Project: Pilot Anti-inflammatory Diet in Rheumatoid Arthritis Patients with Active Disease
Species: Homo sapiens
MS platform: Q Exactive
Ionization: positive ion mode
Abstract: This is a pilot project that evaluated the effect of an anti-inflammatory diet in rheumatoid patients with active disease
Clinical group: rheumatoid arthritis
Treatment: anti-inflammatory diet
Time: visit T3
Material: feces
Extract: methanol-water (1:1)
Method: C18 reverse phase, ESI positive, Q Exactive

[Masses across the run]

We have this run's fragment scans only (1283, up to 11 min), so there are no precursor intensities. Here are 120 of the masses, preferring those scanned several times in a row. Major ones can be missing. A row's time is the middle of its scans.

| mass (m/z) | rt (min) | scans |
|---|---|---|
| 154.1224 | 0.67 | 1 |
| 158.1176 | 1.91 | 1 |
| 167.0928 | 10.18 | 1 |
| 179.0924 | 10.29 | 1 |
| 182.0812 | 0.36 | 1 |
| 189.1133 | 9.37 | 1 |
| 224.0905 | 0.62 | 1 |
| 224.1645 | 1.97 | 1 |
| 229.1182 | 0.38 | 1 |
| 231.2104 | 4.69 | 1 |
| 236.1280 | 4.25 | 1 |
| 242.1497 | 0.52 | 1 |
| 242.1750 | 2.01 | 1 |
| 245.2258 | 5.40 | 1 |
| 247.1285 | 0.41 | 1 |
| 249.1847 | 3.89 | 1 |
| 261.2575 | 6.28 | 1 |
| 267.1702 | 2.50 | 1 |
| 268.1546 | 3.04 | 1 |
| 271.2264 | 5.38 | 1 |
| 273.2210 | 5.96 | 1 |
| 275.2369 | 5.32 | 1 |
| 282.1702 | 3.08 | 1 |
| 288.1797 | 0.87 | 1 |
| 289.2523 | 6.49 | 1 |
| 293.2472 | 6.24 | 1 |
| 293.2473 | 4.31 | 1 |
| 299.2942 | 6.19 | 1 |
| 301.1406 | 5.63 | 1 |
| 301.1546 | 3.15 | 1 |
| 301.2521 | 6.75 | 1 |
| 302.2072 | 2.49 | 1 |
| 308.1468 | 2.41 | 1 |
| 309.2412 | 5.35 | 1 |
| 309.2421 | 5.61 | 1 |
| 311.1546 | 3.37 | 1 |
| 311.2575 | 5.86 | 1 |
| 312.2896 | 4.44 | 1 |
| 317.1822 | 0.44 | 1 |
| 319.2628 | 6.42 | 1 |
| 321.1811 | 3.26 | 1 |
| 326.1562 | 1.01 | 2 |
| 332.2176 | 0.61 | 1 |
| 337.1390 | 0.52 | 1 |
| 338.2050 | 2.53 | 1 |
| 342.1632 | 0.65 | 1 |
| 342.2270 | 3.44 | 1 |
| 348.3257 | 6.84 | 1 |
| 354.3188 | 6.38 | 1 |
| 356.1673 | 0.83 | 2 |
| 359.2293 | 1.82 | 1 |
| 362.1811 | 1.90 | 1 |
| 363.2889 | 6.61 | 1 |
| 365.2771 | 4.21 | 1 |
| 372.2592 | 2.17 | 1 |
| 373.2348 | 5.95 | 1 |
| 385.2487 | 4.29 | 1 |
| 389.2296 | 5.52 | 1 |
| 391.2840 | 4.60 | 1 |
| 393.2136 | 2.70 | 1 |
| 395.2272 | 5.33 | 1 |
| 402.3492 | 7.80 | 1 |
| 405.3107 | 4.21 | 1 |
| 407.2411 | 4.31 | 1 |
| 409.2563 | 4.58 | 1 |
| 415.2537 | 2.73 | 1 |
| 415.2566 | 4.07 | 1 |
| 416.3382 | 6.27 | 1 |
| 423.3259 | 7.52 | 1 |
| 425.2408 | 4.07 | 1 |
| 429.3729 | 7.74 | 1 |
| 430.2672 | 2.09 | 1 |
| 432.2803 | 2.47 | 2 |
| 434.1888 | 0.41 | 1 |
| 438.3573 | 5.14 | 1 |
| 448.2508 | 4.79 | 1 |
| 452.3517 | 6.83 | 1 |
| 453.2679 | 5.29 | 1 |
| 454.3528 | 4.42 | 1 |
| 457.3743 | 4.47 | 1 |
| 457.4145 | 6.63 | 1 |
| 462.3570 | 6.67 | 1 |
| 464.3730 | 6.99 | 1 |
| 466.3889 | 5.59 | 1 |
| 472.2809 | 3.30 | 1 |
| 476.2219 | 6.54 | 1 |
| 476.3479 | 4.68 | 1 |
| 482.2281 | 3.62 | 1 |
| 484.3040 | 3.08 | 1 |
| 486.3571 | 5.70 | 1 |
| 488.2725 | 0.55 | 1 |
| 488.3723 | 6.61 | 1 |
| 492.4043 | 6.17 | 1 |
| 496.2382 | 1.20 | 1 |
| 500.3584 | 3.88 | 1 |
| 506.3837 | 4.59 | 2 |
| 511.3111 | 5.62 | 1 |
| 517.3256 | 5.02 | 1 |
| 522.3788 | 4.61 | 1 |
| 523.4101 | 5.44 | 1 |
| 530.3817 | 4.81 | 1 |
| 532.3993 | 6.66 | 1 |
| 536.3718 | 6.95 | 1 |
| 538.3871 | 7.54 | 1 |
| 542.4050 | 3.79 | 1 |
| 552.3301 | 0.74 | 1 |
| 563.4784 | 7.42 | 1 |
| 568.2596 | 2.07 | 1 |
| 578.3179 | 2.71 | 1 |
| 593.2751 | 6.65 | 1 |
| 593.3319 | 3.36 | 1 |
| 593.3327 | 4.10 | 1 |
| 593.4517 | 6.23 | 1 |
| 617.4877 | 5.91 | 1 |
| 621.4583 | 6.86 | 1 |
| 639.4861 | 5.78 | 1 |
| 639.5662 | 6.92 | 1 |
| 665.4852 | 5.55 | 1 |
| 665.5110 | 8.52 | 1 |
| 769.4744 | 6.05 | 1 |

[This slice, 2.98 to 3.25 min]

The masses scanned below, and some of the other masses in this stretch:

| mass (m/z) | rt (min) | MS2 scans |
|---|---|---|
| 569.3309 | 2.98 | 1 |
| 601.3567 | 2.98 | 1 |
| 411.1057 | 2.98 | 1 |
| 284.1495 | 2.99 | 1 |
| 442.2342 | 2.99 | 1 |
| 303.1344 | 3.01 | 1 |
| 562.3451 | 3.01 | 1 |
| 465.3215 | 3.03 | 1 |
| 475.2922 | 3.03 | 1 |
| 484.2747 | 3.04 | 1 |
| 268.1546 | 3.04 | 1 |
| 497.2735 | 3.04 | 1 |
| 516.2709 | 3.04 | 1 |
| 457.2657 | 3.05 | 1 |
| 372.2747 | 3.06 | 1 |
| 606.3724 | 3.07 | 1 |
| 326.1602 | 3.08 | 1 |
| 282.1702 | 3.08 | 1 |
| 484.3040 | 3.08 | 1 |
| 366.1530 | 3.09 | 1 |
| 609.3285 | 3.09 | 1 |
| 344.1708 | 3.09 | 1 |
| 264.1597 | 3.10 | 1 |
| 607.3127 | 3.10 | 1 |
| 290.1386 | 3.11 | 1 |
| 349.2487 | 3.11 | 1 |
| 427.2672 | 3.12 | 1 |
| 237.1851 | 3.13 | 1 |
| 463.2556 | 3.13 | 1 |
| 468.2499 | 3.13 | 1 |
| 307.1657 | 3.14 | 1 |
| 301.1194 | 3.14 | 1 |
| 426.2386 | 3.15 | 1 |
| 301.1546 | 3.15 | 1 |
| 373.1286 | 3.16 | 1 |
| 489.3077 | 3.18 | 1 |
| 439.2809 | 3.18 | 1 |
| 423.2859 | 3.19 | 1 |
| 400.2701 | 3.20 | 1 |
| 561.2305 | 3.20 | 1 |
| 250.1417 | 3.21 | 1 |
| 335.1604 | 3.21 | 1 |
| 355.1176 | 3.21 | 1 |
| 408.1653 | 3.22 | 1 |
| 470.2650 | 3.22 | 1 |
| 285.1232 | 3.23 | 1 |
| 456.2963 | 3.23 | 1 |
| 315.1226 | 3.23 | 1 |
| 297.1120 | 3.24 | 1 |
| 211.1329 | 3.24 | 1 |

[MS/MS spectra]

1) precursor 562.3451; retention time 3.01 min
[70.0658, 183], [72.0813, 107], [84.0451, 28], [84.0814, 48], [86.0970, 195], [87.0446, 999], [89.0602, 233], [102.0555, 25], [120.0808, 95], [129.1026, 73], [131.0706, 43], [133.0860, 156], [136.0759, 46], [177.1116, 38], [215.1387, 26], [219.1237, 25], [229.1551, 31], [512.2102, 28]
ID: C24H52NO13+; most likely C24H48O13 as [M+NH4]+. No structure assigned. Likely class: Organooxygen compounds.
Peaks: m/z 87.0446 C4H7O2+ | m/z 89.0602 C4H9O2+ | m/z 131.0706 C6H11O3+ | m/z 133.0860 C6H13O3+
Structure candidates for C24H48O13 [M+NH4]+, most likely first: CC(=O)OCCOCCOCCOCCOCCOCCOCCOCCOCCOCCOCCO (in silico) (0.22) | something else (0.78)

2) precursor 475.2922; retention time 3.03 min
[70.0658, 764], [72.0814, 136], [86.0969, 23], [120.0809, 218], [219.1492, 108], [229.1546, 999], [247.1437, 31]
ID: Ion formula C25H39N4O5+; adduct and structure open. Likely class: Polypeptides.
Peaks: m/z 70.0658 C4H8N+ | m/z 72.0814 C4H10N+ | m/z 120.0809 C8H10N+ | m/z 219.1492 C13H19N2O+ | m/z 229.1546 C11H21N2O3+

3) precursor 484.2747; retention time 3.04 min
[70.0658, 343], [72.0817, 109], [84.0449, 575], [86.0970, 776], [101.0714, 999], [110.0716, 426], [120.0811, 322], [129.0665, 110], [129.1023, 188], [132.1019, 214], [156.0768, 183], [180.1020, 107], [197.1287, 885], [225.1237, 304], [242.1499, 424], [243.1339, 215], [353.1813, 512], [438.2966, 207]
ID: Ion formula C22H38N5O7+; adduct and structure open.
Peaks: m/z 70.0658 C4H8N+ | m/z 72.0817 C4H10N+ | m/z 84.0449 C4H6NO+ | m/z 86.0970 C5H12N+ | m/z 101.0714 C4H9N2O+ | m/z 110.0716 C5H8N3+ | m/z 120.0811 C8H10N+ | m/z 129.0665 C5H9N2O2+ | m/z 129.1023 C6H13N2O+ | m/z 132.1019 C6H14NO2+ | m/z 156.0768 C6H10N3O2+ | m/z 180.1020 C10H14NO2+ | m/z 197.1287 C10H17N2O2+ | m/z 225.1237 C11H17N2O3+ | m/z 242.1499 C11H20N3O3+ | m/z 243.1339 C11H19N2O4+ | m/z 353.1813 C16H25N4O5+

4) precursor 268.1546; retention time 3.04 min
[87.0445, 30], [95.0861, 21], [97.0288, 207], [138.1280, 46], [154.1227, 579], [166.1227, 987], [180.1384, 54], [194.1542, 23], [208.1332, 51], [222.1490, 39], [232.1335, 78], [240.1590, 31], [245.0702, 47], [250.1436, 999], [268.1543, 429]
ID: C14H22NO4+; most likely C14H21NO4 as [M+H]+. No structure assigned.
Peaks: m/z 97.0288 C5H5O2+ | m/z 138.1280 C9H16N+ | m/z 154.1227 C9H16NO+ | m/z 166.1227 C10H16NO+ | m/z 180.1384 C11H18NO+ (loss of C3H4O3) | m/z 208.1332 C12H18NO2+ (loss of C2H4O2) | m/z 232.1335 C14H18NO2+ (loss of 2 H2O) | m/z 250.1436 C14H20NO3+ (loss of H2O) | m/z 268.1543 C14H22NO4+ (precursor)

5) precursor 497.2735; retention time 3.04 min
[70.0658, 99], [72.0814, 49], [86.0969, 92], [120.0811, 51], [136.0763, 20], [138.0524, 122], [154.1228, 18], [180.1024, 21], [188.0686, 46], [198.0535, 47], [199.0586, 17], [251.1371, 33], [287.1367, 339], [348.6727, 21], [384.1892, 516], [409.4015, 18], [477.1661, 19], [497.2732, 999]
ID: C25H38N4NaO5+; most likely C25H38N4O5 as [M+Na]+. No structure assigned. Likely class: Polypeptides.
Peaks: m/z 70.0658 C4H8N+ | m/z 72.0814 C4H10N+ | m/z 86.0969 C5H12N+ | m/z 120.0811 C8H10N+ | m/z 138.0524 C5H9NNaO2+ | m/z 180.1024 C10H14NO2+ | m/z 188.0686 C9H11NNaO2+ | m/z 198.0535 C10H9NNaO2+ | m/z 251.1371 C11H20N2NaO3+ | m/z 287.1367 C14H20N2NaO3+ | m/z 384.1892 C19H27N3NaO4+ | m/z 497.2732 C25H38N4NaO5+ (precursor)
Structure candidates for C25H38N4O5 [M+Na]+, most likely first: CCC(C)C(NC(=O)C1CCCN1C(=O)C(Cc1ccccc1)NC(=O)C(N)C(C)C)C(=O)O (in silico) (0.07) | CC(C)CC(NC(=O)C1CCCN1C(=O)C(Cc1ccccc1)NC(=O)C(N)C(C)C)C(=O)O (in silico) (0.06) | something else (0.87)

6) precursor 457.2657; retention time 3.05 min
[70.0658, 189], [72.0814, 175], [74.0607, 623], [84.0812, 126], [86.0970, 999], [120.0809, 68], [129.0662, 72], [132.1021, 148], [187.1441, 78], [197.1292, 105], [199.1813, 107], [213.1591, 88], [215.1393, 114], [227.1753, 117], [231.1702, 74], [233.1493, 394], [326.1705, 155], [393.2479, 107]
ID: C21H37N4O7+; most likely C21H36N4O7 as [M+H]+. No structure assigned. Likely class: Polypeptides.
Peaks: m/z 70.0658 C4H8N+ | m/z 72.0814 C4H10N+ | m/z 74.0607 C3H8NO+ | m/z 84.0812 C5H10N+ | m/z 86.0970 C5H12N+ | m/z 120.0809 C8H10N+ | m/z 129.0662 C5H9N2O2+ | m/z 132.1021 C6H14NO2+ | m/z 187.1441 C9H19N2O2+ | m/z 197.1292 C10H17N2O2+ | m/z 199.1813 C11H23N2O+ | m/z 213.1591 C11H21N2O2+ | m/z 215.1393 C10H19N2O3+ | m/z 227.1753 C12H23N2O2+ | m/z 231.1702 C11H23N2O3+ | m/z 233.1493 C10H21N2O4+ | m/z 326.1705 C15H24N3O5+

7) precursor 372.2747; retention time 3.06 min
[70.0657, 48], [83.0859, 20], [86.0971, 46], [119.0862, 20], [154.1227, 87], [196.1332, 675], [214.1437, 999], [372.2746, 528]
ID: Best ion formula, uncertain: C20H38NO5+.
Peaks: m/z 70.0657 C4H8N+ | m/z 86.0971 C5H12N+ | m/z 154.1227 C9H16NO+ | m/z 196.1332 C11H18NO2+ | m/z 214.1437 C11H20NO3+ | m/z 372.2746 C20H38NO5+ (precursor)

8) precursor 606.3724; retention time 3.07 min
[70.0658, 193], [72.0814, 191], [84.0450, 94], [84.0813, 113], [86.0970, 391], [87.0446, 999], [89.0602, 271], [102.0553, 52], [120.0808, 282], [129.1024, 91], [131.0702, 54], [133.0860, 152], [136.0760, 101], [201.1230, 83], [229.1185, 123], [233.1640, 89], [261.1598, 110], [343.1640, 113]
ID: Small ions: 136.0760 C8H10NO+, 133.0860 C6H13O3+, 131.0702 C6H11O3+, 129.1024 C6H13N2O+, 120.0808 C8H10N+, 102.0553 C4H8NO2+, 89.0602 C4H9O2+, 87.0446 C4H7O2+, 86.0970 C5H12N+, 84.0813 C5H10N+, 84.0450 C4H6NO+, 72.0814 C4H10N+, 70.0658 C4H8N+. Formula: undetermined. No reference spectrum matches.

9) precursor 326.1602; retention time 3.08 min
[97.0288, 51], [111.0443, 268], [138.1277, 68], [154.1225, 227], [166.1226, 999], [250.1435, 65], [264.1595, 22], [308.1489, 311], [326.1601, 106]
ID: The ion is best explained as C16H24NO6+.
Peaks: m/z 97.0288 C5H5O2+ | m/z 111.0443 C6H7O2+ | m/z 138.1277 C9H16N+ | m/z 154.1225 C9H16NO+ | m/z 166.1226 C10H16NO+ | m/z 250.1435 C14H20NO3+ (loss of C2H4O3) | m/z 308.1489 C16H22NO5+ (loss of H2O) | m/z 326.1601 C16H24NO6+ (precursor)

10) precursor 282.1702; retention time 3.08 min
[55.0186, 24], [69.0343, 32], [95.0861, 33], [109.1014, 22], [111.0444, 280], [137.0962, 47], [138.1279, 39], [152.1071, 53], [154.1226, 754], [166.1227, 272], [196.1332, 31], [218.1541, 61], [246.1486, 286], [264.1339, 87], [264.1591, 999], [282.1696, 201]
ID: C15H24NO4+; most likely C15H23NO4 as [M+H]+. No structure assigned.
Peaks: m/z 111.0444 C6H7O2+ | m/z 137.0962 C9H13O+ | m/z 152.1071 C9H14NO+ | m/z 154.1226 C9H16NO+ | m/z 166.1227 C10H16NO+ | m/z 218.1541 C14H20NO+ (loss of CH2O2 + H2O) | m/z 246.1486 C15H20NO2+ (loss of 2 H2O) | m/z 264.1591 C15H22NO3+ (loss of H2O) | m/z 282.1696 C15H24NO4+ (precursor)

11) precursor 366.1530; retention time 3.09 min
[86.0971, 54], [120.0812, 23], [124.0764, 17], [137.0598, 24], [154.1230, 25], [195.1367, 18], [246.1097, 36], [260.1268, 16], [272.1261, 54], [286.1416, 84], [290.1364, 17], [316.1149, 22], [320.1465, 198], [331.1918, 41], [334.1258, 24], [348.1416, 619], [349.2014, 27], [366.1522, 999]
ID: Small ions: 86.0971 C5H12N+. Ranked ion formulas (unconfirmed): C16H25NNaO7+ 0.35. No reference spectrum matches.

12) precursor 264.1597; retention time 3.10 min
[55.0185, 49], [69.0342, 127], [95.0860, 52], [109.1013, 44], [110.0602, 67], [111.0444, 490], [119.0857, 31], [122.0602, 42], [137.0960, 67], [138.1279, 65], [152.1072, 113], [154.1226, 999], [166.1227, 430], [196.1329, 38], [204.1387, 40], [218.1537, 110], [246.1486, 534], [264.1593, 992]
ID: Elutes with scan 10, and together they fit one molecule, C15H23NO4, as [M+H]+ there and [M+H-H2O]+ here. The ion is then C15H22NO3+.
Peaks: m/z 55.0185 C3H3O+ | m/z 69.0342 C4H5O+ | m/z 95.0860 C7H11+ | m/z 109.1013 C8H13+ | m/z 110.0602 C6H8NO+ | m/z 111.0444 C6H7O2+ | m/z 122.0602 C7H8NO+ | m/z 137.0960 C9H13O+ | m/z 138.1279 C9H16N+ | m/z 152.1072 C9H14NO+ | m/z 154.1226 C9H16NO+ | m/z 166.1227 C10H16NO+ (loss of C5H6O2) | m/z 218.1537 C14H20NO+ (loss of CH2O2) | m/z 246.1486 C15H20NO2+ (loss of H2O) | m/z 264.1593 C15H22NO3+ (precursor)

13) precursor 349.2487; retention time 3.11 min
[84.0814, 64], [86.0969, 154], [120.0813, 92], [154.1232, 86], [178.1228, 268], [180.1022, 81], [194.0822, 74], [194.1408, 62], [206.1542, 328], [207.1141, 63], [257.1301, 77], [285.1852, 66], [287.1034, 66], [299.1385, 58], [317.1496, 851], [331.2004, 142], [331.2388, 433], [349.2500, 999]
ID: Losses from the precursor: H2O to 331.2388. Small ions: 154.1232 C9H16NO+, 120.0813 C8H10N+, 86.0969 C5H12N+, 84.0814 C5H10N+. Formula: undetermined. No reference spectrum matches.

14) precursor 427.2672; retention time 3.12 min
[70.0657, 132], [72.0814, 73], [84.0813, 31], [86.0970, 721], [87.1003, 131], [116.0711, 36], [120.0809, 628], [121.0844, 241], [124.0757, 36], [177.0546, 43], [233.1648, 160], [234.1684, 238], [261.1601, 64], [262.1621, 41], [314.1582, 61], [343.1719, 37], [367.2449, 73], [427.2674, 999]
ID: Small ions: 124.0757 C7H10NO+, 120.0809 C8H10N+, 86.0970 C5H12N+, 72.0814 C4H10N+, 70.0657 C4H8N+. Formula: undetermined. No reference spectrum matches.

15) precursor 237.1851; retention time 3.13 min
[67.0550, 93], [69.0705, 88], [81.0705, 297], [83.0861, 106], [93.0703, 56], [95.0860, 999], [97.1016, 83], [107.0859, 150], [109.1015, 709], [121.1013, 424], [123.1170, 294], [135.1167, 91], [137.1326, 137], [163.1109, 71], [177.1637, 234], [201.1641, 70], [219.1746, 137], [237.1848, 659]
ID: Ion formula C15H25O2+; adduct and structure open.
Peaks: m/z 67.0550 C5H7+ | m/z 69.0705 C5H9+ | m/z 81.0705 C6H9+ | m/z 83.0861 C6H11+ | m/z 93.0703 C7H9+ | m/z 95.0860 C7H11+ | m/z 97.1016 C7H13+ | m/z 107.0859 C8H11+ | m/z 109.1015 C8H13+ | m/z 121.1013 C9H13+ | m/z 123.1170 C9H15+ | m/z 135.1167 C10H15+ | m/z 137.1326 C10H17+ | m/z 177.1637 C13H21+ (loss of C2H4O2) | m/z 201.1641 C15H21+ (loss of 2 H2O) | m/z 219.1746 C15H23O+ (loss of H2O) | m/z 237.1848 C15H25O2+ (precursor)

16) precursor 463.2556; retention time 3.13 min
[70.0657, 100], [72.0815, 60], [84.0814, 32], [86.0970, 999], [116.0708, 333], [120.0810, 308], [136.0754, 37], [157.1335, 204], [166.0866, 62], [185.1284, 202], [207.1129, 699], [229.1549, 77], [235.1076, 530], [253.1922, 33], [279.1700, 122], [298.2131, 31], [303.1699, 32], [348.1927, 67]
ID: C23H35N4O6+; most likely C23H34N4O6 as [M+H]+. No structure assigned. Likely class: Polypeptides.
Peaks: m/z 70.0657 C4H8N+ | m/z 72.0815 C4H10N+ | m/z 86.0970 C5H12N+ | m/z 116.0708 C5H10NO2+ | m/z 120.0810 C8H10N+ | m/z 157.1335 C8H17N2O+ | m/z 166.0866 C9H12NO2+ | m/z 185.1284 C9H17N2O2+ | m/z 207.1129 C11H15N2O2+ | m/z 229.1549 C11H21N2O3+ | m/z 235.1076 C12H15N2O3+ | m/z 279.1700 C15H23N2O3+ | m/z 348.1927 C18H26N3O4+
Structure candidates for C23H34N4O6 [M+H]+, most likely first: CCC(C)C(NC(=O)C(Cc1ccccc1)NC(=O)C(N)CO)C(=O)N1CCCC1C(=O)O (in silico) (0.07) | CC(C)CC(NC(=O)C(Cc1ccccc1)NC(=O)C(N)CO)C(=O)N1CCCC1C(=O)O (in silico) (0.07) | something else (0.86)

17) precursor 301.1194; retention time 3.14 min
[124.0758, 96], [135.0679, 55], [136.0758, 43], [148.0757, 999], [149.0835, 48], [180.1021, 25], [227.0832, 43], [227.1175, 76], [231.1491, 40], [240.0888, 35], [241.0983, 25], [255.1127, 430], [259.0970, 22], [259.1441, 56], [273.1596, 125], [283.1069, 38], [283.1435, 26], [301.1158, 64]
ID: C16H17N2O4+; most likely C16H16N2O4 as [M+H]+. No structure assigned.
Peaks: m/z 124.0758 C7H10NO+ | m/z 136.0758 C8H10NO+ | m/z 148.0757 C9H10NO+ | m/z 227.1175 C14H15N2O+ (loss of C2H2O3) | m/z 255.1127 C15H15N2O2+ (loss of CH2O2) | m/z 301.1158 C16H17N2O4+ (precursor)

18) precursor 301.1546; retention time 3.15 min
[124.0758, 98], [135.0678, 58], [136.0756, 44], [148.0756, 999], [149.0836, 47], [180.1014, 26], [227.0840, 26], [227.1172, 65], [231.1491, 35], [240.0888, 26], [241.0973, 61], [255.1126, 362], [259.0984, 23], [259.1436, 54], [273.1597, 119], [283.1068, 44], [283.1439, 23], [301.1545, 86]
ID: Ion formula C17H21N2O3+; adduct and structure open.
Peaks: m/z 124.0758 C7H10NO+ | m/z 136.0756 C8H10NO+ | m/z 148.0756 C9H10NO+ | m/z 241.0973 C14H13N2O2+ (loss of C3H8O) | m/z 255.1126 C15H15N2O2+ (loss of C2H6O) | m/z 259.1436 C15H19N2O2+ (loss of C2H2O) | m/z 273.1597 C16H21N2O2+ (loss of CO) | m/z 301.1545 C17H21N2O3+ (precursor)

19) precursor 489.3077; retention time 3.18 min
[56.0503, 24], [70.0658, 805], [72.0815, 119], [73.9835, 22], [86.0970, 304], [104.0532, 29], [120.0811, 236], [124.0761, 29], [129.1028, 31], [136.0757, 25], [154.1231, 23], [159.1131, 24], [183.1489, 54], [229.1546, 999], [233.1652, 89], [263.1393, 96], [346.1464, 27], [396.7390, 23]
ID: Ion formula C26H41N4O5+; adduct and structure open. Likely class: Polypeptides.
Peaks: m/z 70.0658 C4H8N+ | m/z 72.0815 C4H10N+ | m/z 86.0970 C5H12N+ | m/z 120.0811 C8H10N+ | m/z 183.1489 C10H19N2O+ | m/z 229.1546 C11H21N2O3+ | m/z 233.1652 C14H21N2O+ | m/z 263.1393 C14H19N2O3+

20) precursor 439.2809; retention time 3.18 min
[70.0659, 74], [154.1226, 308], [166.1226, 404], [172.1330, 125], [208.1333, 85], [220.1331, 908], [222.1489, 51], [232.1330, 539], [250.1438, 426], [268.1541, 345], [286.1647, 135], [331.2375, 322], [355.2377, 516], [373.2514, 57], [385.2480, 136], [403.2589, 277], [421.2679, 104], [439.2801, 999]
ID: Ranked ion formulas (unconfirmed): C23H39N2O6+ 0.68. The first would be C23H38N2O6 as [M+H]+. Assuming C23H39N2O6+: assigned product ions: 403.2589 C23H35N2O4+, 385.2480 C23H33N2O3+, 355.2377 C22H31N2O2+, 331.2375 C20H31N2O2+, 286.1647 C14H24NO5+, 268.1541 C14H22NO4+, 250.1438 C14H20NO3+, 232.1330 C14H18NO2+, 222.1489 C13H20NO2+, 220.1331 C13H18NO2+, 208.1333 C12H18NO2+, 172.1330 C9H18NO2+, 166.1226 C10H16NO+, 154.1226 C9H16NO+, 70.0659 C4H8N+. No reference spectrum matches.

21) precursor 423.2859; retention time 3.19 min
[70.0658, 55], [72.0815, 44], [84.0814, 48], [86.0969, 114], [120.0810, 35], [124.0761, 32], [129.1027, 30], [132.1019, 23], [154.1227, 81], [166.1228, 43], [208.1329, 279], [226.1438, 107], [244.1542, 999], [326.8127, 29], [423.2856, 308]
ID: Small ions: 154.1227 C9H16NO+, 86.0969 C5H12N+. Ranked ion formulas (unconfirmed): C23H39N2O5+ 0.26. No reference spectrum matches.

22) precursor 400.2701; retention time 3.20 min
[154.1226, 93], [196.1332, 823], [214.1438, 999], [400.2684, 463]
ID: Ranked ion formulas (unconfirmed): C21H38NO6+ 0.80. The first would be C21H37NO6 as [M+H]+. Assuming C21H38NO6+: fragments: 214.1438 C11H20NO3+, 196.1332 C11H18NO2+, 154.1226 C9H16NO+. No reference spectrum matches.

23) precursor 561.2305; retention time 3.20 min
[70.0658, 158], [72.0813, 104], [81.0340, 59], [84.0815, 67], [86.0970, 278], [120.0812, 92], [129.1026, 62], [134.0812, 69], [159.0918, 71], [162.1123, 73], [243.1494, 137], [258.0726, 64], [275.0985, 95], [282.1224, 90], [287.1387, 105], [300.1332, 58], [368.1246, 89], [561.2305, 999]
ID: Small ions: 162.1123 C7H16NO3+, 159.0918 C10H11N2+, 134.0812 C5H12NO3+, 129.1026 C6H13N2O+, 120.0812 C8H10N+, 86.0970 C5H12N+, 84.0815 C5H10N+, 81.0340 C5H5O+, 72.0813 C4H10N+. Formula: undetermined. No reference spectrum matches.

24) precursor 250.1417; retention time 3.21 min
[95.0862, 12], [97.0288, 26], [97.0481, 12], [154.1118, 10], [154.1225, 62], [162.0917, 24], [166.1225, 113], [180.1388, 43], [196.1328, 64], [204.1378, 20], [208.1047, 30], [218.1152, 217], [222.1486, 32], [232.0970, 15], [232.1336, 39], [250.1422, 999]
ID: Losses from the precursor: CH4O to 218.1152. Small ions: 166.1225 C10H16NO+, 154.1225 C9H16NO+, 97.0288 C5H5O2+, 95.0862 C7H11+. Ranked ion formulas (unconfirmed): C12H21NNaO3+ 0.09. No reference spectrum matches.

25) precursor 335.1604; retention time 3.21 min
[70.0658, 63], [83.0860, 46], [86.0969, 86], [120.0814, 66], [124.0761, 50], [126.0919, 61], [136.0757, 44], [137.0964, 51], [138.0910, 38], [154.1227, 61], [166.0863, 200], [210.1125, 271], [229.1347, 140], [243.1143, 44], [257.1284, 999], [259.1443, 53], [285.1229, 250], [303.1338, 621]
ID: C17H23N2O5+; most likely C17H22N2O5 as [M+H]+. No structure assigned.
Peaks: m/z 70.0658 C4H8N+ | m/z 83.0860 C6H11+ | m/z 86.0969 C5H12N+ | m/z 120.0814 C8H10N+ | m/z 124.0761 C7H10NO+ | m/z 126.0919 C7H12NO+ | m/z 136.0757 C8H10NO+ | m/z 137.0964 C9H13O+ | m/z 154.1227 C9H16NO+ | m/z 166.0863 C9H12NO2+ | m/z 210.1125 C11H16NO3+ | m/z 229.1347 C14H17N2O+ | m/z 257.1284 C15H17N2O2+ (loss of C2H6O3) | m/z 259.1443 C15H19N2O2+ (loss of C2H4O3) | m/z 285.1229 C16H17N2O3+ | m/z 303.1338 C16H19N2O4+ (loss of CH4O)

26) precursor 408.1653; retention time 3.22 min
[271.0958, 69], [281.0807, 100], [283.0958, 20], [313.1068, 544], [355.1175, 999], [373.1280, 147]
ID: C20H26NO8+; most likely C20H22O8 as [M+NH4]+. No structure assigned.
Peaks: m/z 271.0958 C16H15O4+ | m/z 281.0807 C17H13O4+ | m/z 313.1068 C18H17O5+ | m/z 355.1175 C20H19O6+ (loss of 2 H2O + NH3) | m/z 373.1280 C20H21O7+ (loss of H2O + NH3)
Structure candidates for C20H22O8 [M+NH4]+, most likely first: COc1cc(CCC(=O)O)cc(-c2cc(CCC(=O)O)cc(OC)c2O)c1O (0.19) | something else (0.81)

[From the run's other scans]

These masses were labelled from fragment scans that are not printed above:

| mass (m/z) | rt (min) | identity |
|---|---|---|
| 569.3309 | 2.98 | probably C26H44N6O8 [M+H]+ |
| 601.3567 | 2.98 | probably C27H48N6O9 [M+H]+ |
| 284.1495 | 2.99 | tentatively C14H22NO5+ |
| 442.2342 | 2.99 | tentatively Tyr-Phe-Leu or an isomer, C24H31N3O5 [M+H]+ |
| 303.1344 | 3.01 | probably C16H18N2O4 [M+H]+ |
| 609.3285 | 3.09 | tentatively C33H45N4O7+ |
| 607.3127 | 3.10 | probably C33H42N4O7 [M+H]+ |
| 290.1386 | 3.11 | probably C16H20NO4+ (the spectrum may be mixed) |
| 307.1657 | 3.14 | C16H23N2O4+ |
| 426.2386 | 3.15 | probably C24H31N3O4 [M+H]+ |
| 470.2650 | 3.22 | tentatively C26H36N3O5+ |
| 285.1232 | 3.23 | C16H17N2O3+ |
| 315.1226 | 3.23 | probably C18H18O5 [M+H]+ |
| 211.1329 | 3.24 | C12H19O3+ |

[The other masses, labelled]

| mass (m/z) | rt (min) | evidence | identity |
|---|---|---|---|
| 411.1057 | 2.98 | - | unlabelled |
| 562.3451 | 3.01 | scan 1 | probably C24H48O13 [M+NH4]+ |
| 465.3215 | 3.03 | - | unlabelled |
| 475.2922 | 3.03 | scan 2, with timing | probably [M+H]+ of the molecule that gives 497.2735 (C25H38N4O5) |
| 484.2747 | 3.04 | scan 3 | C22H38N5O7+ |
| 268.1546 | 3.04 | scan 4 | probably C14H21NO4 [M+H]+ |
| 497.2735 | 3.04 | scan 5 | probably C25H38N4O5 [M+Na]+ |
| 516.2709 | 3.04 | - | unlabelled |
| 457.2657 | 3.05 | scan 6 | probably C21H36N4O7 [M+H]+ |
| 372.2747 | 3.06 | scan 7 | tentatively C20H38NO5+ |
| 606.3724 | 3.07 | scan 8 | unlabelled |
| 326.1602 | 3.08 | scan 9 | C16H24NO6+ |
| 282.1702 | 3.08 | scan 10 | probably C15H23NO4 [M+H]+ |
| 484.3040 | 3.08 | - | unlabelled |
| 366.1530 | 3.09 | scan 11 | unlabelled |
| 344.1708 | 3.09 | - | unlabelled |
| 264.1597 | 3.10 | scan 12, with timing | probably [M+H-H2O]+ of the molecule that gives 282.1702 (C15H23NO4) |
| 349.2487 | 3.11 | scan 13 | unlabelled |
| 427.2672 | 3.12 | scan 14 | unlabelled |
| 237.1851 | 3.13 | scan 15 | C15H25O2+ |
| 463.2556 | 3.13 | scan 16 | probably C23H34N4O6 [M+H]+ |
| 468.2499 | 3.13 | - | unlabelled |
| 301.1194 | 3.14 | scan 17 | probably C16H16N2O4 [M+H]+ |
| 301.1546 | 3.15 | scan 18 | C17H21N2O3+ |
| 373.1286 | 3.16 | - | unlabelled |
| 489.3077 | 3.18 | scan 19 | C26H41N4O5+ |
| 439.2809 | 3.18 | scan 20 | unlabelled |
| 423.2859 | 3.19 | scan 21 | unlabelled |
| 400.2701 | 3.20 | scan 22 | unlabelled |
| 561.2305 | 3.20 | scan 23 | unlabelled |
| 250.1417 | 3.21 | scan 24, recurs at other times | unlabelled (perhaps background, or a peak's tail) |
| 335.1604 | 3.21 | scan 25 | probably C17H22N2O5 [M+H]+ |
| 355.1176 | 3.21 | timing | probably [M+H-2H2O]+ of the molecule that gives 408.1653 (C20H22O8) |
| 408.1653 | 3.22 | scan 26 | probably C20H22O8 [M+NH4]+ |
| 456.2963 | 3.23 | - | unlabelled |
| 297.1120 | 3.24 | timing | probably [M+H-H2O]+ of the molecule that gives 315.1226 (C18H18O5) |

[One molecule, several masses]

- At 3.04 min, 2 masses probably come from one molecule, C25H38N4O5: 497.2735 [M+Na]+ and 475.2922 [M+H]+.
- At 3.08 min, 2 masses probably come from one molecule, C15H23NO4: 282.1702 [M+H]+ and 264.1597 [M+H-H2O]+.
- At 3.22 min, 2 masses probably come from one molecule, C20H22O8: 408.1653 [M+NH4]+ and 355.1176 [M+H-2H2O]+.
- At 3.23 min, 2 masses probably come from one molecule, C18H18O5: 315.1226 [M+H]+ and 297.1120 [M+H-H2O]+.